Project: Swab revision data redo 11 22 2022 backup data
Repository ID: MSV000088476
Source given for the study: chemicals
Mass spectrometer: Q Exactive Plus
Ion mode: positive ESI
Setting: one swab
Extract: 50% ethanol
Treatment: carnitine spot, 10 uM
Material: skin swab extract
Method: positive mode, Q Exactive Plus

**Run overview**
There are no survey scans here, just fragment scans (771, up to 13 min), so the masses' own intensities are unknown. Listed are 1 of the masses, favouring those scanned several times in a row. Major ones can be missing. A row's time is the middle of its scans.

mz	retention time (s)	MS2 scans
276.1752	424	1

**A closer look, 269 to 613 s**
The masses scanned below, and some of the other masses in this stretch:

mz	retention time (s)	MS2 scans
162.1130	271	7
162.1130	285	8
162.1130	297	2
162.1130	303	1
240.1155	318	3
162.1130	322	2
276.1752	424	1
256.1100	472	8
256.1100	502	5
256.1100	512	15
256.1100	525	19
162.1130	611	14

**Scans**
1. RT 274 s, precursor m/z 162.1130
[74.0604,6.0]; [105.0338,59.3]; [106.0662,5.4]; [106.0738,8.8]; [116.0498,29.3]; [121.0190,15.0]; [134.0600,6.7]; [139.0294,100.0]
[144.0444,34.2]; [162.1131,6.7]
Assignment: Tentative composition C7H16NO3+. The call may need more than this one scan.

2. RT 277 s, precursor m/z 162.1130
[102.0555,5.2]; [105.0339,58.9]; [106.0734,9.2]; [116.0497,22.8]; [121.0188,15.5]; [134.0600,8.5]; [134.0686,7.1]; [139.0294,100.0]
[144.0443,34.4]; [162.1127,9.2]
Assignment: Tentative composition C7H16NO3+. The call may need more than this one scan.

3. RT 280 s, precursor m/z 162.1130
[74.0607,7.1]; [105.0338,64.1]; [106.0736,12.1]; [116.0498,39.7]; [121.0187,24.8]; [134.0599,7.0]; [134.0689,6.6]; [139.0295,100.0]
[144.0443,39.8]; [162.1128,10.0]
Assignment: Tentative composition C7H16NO3+. The call may need more than this one scan.

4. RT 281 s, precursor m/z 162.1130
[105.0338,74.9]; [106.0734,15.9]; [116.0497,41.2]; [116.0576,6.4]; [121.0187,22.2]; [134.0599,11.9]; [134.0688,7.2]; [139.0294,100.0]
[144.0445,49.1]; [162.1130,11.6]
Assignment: Tentative composition C7H16NO3+. The call may need more than this one scan.

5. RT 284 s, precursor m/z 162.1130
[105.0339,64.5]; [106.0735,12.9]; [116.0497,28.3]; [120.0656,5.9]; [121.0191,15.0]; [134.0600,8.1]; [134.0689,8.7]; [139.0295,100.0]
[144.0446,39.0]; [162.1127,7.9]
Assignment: Tentative composition C7H16NO3+. The call may need more than this one scan.

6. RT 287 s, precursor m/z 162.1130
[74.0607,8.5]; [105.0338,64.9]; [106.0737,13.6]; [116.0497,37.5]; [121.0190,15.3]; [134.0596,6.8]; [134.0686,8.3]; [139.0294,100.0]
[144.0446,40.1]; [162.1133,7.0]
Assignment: Tentative composition C7H16NO3+. The call may need more than this one scan.

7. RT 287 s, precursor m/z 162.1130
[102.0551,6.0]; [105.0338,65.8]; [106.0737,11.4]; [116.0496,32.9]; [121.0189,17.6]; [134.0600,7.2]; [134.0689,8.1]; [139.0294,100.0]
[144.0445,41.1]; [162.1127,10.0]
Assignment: Tentative composition C7H16NO3+. The call may need more than this one scan.

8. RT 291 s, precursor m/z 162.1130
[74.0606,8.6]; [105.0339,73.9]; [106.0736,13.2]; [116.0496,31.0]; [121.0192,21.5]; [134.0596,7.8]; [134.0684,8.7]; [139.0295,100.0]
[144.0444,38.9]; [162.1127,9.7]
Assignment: Tentative composition C7H16NO3+. The call may need more than this one scan.

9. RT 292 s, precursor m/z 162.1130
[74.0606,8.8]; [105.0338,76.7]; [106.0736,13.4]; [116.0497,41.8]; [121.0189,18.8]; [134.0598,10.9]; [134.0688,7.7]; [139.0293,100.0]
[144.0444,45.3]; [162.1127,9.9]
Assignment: Tentative composition C7H16NO3+. The call may need more than this one scan.

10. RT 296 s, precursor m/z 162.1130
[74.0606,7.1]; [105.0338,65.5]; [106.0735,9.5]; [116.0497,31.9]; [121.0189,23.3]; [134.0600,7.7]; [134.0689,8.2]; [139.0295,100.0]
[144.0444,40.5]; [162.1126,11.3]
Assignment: Tentative composition C7H16NO3+. The call may need more than this one scan.

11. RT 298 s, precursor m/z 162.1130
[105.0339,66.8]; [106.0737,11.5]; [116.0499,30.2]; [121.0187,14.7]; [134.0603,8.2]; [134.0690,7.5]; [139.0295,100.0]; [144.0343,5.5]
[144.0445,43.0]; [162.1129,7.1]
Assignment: Tentative composition C7H16NO3+. The call may need more than this one scan.

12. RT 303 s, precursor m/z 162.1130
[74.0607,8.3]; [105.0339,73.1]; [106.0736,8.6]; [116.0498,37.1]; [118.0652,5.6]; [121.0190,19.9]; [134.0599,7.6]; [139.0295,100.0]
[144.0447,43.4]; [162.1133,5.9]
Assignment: Tentative composition C7H16NO3+. The call may need more than this one scan.

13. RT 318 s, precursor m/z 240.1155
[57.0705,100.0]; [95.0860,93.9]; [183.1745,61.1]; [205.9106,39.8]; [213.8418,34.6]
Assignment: Tentative composition C13H19ClNO+. A better scan would help confirm this.
Assigned peaks: 57.0705 C4H9+; 95.0860 C7H11+

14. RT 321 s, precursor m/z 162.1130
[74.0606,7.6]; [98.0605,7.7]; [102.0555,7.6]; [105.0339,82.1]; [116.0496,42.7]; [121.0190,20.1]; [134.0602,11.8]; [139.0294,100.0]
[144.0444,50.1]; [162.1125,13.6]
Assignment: Tentative composition C7H16NO3+. The call may need more than this one scan.

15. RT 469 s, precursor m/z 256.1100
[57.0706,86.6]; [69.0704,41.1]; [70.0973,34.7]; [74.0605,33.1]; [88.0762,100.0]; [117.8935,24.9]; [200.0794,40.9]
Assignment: Likely formula C13H18ClNO2 ([M+H]+, ion C13H19ClNO2+). A better scan would help confirm this.
Assigned peaks: 57.0706 C4H9+; 69.0704 C5H9+; 74.0605 C3H8NO+; 88.0762 C4H10NO+

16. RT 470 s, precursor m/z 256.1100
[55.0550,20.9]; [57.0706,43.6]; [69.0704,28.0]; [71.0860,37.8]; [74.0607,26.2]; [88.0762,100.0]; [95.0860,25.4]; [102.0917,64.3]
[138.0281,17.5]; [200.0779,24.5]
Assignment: Likely formula C13H18ClNO2 ([M+H]+, ion C13H19ClNO2+). A better scan would help confirm this.
Assigned peaks: 55.0550 C4H7+; 57.0706 C4H9+; 69.0704 C5H9+; 71.0860 C5H11+; 74.0607 C3H8NO+; 88.0762 C4H10NO+; 95.0860 C7H11+; 102.0917 C5H12NO+

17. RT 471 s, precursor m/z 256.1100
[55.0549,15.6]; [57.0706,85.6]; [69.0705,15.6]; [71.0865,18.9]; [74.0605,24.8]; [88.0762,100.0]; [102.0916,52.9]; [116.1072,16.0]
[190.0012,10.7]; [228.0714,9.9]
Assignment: Likely formula C13H18ClNO2 ([M+H]+, ion C13H19ClNO2+). A better scan would help confirm this.
Assigned peaks: 55.0549 C4H7+; 57.0706 C4H9+; 69.0705 C5H9+; 71.0865 C5H11+; 74.0605 C3H8NO+; 88.0762 C4H10NO+; 102.0916 C5H12NO+; 116.1072 C6H14NO+

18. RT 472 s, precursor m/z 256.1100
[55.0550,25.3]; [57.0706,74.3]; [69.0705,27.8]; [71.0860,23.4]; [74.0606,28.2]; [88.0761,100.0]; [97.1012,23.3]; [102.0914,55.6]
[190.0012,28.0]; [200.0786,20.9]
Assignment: Likely formula C13H18ClNO2 ([M+H]+, ion C13H19ClNO2+). A better scan would help confirm this.
Assigned peaks: 55.0550 C4H7+; 57.0706 C4H9+; 69.0705 C5H9+; 71.0860 C5H11+; 74.0606 C3H8NO+; 88.0761 C4H10NO+; 97.1012 C7H13+; 102.0914 C5H12NO+

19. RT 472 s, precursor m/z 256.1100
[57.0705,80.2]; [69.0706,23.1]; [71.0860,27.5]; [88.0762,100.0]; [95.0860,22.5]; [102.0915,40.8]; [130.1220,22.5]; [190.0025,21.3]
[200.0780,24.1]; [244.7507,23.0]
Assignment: Likely formula C13H18ClNO2 ([M+H]+, ion C13H19ClNO2+). A better scan would help confirm this.
Assigned peaks: 57.0705 C4H9+; 69.0706 C5H9+; 71.0860 C5H11+; 88.0762 C4H10NO+; 95.0860 C7H11+; 102.0915 C5H12NO+; 130.1220 C7H16NO+

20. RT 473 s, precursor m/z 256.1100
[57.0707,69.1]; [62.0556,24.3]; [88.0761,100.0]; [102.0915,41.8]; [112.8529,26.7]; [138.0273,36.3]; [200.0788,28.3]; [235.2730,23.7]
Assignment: Likely formula C13H18ClNO2 ([M+H]+, ion C13H19ClNO2+). A better scan would help confirm this.
Assigned peaks: 57.0707 C4H9+; 88.0761 C4H10NO+; 102.0915 C5H12NO+

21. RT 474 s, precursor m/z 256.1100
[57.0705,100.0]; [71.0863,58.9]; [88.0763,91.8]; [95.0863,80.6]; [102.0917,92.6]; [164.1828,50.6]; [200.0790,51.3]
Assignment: Likely formula C13H18ClNO2 ([M+H]+, ion C13H19ClNO2+). A better scan would help confirm this.
Assigned peaks: 57.0705 C4H9+; 71.0863 C5H11+; 88.0763 C4H10NO+; 95.0863 C7H11+; 102.0917 C5H12NO+

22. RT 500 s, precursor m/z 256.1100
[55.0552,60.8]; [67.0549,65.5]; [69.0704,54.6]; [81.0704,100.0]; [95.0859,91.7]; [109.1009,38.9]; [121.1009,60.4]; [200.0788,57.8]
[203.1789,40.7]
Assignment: Tentative composition C13H19ClNO2+. A better scan would help confirm this.
Assigned peaks: 55.0552 C4H7+; 67.0549 C5H7+; 69.0704 C5H9+; 81.0704 C6H9+; 95.0859 C7H11+; 109.1009 C8H13+; 121.1009 C9H13+

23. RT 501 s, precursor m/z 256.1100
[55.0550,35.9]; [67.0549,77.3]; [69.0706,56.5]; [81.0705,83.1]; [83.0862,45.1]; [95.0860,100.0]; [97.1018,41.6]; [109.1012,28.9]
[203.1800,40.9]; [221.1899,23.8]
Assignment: Tentative composition C13H19ClNO2+. A better scan would help confirm this.
Assigned peaks: 55.0550 C4H7+; 67.0549 C5H7+; 69.0706 C5H9+; 81.0705 C6H9+; 83.0862 C6H11+; 95.0860 C7H11+; 97.1018 C7H13+; 109.1012 C8H13+

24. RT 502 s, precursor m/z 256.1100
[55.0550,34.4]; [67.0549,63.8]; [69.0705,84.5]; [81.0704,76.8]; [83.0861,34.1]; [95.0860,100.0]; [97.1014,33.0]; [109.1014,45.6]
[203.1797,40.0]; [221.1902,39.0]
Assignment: Tentative composition C13H19ClNO2+. A better scan would help confirm this.
Assigned peaks: 55.0550 C4H7+; 67.0549 C5H7+; 69.0705 C5H9+; 81.0704 C6H9+; 83.0861 C6H11+; 95.0860 C7H11+; 97.1014 C7H13+; 109.1014 C8H13+

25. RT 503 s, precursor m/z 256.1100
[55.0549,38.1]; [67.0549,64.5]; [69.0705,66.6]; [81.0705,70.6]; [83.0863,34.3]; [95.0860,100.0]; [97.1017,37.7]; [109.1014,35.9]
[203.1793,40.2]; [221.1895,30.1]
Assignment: Tentative composition C13H19ClNO2+. A better scan would help confirm this.
Assigned peaks: 55.0549 C4H7+; 67.0549 C5H7+; 69.0705 C5H9+; 81.0705 C6H9+; 83.0863 C6H11+; 95.0860 C7H11+; 97.1017 C7H13+; 109.1014 C8H13+

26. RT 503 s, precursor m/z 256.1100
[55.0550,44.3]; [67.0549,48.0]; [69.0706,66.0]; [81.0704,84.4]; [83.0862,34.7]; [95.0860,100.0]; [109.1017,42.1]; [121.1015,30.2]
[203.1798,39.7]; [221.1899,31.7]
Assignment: Tentative composition C13H19ClNO2+. A better scan would help confirm this.
Assigned peaks: 55.0550 C4H7+; 67.0549 C5H7+; 69.0706 C5H9+; 81.0704 C6H9+; 83.0862 C6H11+; 95.0860 C7H11+; 109.1017 C8H13+; 121.1015 C9H13+

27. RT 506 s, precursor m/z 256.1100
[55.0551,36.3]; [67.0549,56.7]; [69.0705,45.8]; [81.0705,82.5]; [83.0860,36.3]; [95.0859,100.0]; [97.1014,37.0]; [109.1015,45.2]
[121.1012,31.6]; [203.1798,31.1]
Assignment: Tentative composition C13H19ClNO2+. A better scan would help confirm this.
Assigned peaks: 55.0551 C4H7+; 67.0549 C5H7+; 69.0705 C5H9+; 81.0705 C6H9+; 83.0860 C6H11+; 95.0859 C7H11+; 97.1014 C7H13+; 109.1015 C8H13+; 121.1012 C9H13+

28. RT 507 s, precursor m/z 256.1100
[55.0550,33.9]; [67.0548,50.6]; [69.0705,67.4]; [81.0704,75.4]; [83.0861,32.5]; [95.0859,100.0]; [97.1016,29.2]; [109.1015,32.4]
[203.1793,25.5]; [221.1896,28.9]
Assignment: Tentative composition C13H19ClNO2+. A better scan would help confirm this.
Assigned peaks: 55.0550 C4H7+; 67.0548 C5H7+; 69.0705 C5H9+; 81.0704 C6H9+; 83.0861 C6H11+; 95.0859 C7H11+; 97.1016 C7H13+; 109.1015 C8H13+

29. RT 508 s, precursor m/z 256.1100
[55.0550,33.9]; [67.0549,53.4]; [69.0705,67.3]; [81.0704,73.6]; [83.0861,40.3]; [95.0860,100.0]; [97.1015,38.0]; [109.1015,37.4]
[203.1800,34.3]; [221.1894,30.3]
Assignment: Tentative composition C13H19ClNO2+. A better scan would help confirm this.
Assigned peaks: 55.0550 C4H7+; 67.0549 C5H7+; 69.0705 C5H9+; 81.0704 C6H9+; 83.0861 C6H11+; 95.0860 C7H11+; 97.1015 C7H13+; 109.1015 C8H13+

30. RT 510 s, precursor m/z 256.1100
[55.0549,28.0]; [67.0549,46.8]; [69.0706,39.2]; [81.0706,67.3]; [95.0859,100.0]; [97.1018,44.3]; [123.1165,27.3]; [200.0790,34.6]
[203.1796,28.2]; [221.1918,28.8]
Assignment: Tentative composition C13H19ClNO2+. A better scan would help confirm this.
Assigned peaks: 55.0549 C4H7+; 67.0549 C5H7+; 69.0706 C5H9+; 81.0706 C6H9+; 95.0859 C7H11+; 97.1018 C7H13+; 123.1165 C9H15+

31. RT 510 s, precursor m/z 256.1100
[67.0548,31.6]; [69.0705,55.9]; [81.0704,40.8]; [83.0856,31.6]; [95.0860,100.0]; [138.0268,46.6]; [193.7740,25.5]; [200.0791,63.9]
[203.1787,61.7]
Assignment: Tentative composition C13H19ClNO2+. A better scan would help confirm this.
Assigned peaks: 67.0548 C5H7+; 69.0705 C5H9+; 81.0704 C6H9+; 83.0856 C6H11+; 95.0860 C7H11+

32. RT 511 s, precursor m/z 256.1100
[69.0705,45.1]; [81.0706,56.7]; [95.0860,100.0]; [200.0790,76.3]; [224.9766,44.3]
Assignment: Tentative composition C13H19ClNO2+.
Assigned peaks: 69.0705 C5H9+; 81.0706 C6H9+; 95.0860 C7H11+

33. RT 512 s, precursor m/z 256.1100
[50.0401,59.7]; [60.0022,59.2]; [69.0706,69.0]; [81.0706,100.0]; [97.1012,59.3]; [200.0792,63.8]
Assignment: Tentative composition C13H19ClNO2+. A better scan would help confirm this.
Assigned peaks: 69.0706 C5H9+; 81.0706 C6H9+; 97.1012 C7H13+

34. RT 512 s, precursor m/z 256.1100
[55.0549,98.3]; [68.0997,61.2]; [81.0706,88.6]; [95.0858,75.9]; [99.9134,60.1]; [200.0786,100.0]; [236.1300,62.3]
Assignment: Tentative composition C13H19ClNO2+. A better scan would help confirm this.

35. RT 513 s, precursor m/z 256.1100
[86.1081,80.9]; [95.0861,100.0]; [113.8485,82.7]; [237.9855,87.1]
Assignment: Tentative composition C13H19ClNO2+. A better scan would help confirm this.
Assigned peaks: 95.0861 C7H11+

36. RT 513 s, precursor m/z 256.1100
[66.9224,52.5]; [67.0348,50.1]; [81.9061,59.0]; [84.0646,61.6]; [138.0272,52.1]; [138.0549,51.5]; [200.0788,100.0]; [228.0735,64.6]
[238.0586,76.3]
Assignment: Tentative composition C13H19ClNO2+. A better scan would help confirm this.

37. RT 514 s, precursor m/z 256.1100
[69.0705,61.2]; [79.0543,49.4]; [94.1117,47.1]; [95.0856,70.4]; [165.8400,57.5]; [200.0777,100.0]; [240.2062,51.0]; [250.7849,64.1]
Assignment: Tentative composition C13H19ClNO2+. A better scan would help confirm this.

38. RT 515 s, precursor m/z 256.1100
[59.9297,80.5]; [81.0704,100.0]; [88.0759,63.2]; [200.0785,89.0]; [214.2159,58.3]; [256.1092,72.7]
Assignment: Tentative composition C13H19ClNO2+. A better scan would help confirm this.

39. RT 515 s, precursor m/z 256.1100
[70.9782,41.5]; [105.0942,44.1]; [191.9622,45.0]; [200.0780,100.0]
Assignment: Tentative composition C13H19ClNO2+. A better scan would help confirm this.

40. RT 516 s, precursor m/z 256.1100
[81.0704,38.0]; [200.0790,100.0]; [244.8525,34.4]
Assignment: Tentative composition C13H19ClNO2+. A better scan would help confirm this.

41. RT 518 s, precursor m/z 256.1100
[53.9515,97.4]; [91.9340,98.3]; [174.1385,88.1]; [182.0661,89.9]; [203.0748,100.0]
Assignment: Tentative composition C13H19ClNO2+. A better scan would help confirm this.

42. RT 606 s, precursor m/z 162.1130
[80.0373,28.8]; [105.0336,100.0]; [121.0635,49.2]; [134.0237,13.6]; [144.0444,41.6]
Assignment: Tentative composition C7H16NO3+. A better scan would help confirm this.

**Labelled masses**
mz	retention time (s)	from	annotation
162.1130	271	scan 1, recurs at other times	tentatively C7H16NO3+ (perhaps background, or a peak's tail)
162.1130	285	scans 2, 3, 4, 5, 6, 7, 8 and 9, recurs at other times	tentatively C7H16NO3+ (perhaps background, or a peak's tail)
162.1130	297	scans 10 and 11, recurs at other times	tentatively C7H16NO3+ (perhaps background, or a peak's tail)
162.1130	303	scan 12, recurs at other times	tentatively C7H16NO3+ (perhaps background, or a peak's tail)
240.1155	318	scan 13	tentatively C13H19ClNO+
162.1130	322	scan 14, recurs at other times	tentatively C7H16NO3+ (perhaps background, or a peak's tail)
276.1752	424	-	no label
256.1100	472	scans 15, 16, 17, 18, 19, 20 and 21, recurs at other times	probably C13H18ClNO2 [M+H]+ (perhaps background, or a peak's tail)
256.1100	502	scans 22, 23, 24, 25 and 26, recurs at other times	tentatively C13H19ClNO2+ (perhaps background, or a peak's tail)
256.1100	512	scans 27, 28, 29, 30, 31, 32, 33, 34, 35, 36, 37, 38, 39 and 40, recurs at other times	tentatively C13H19ClNO2+ (perhaps background, or a peak's tail)
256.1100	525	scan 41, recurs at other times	tentatively C13H19ClNO2+ (perhaps background, or a peak's tail)
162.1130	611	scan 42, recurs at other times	tentatively C7H16NO3+ (perhaps background, or a peak's tail)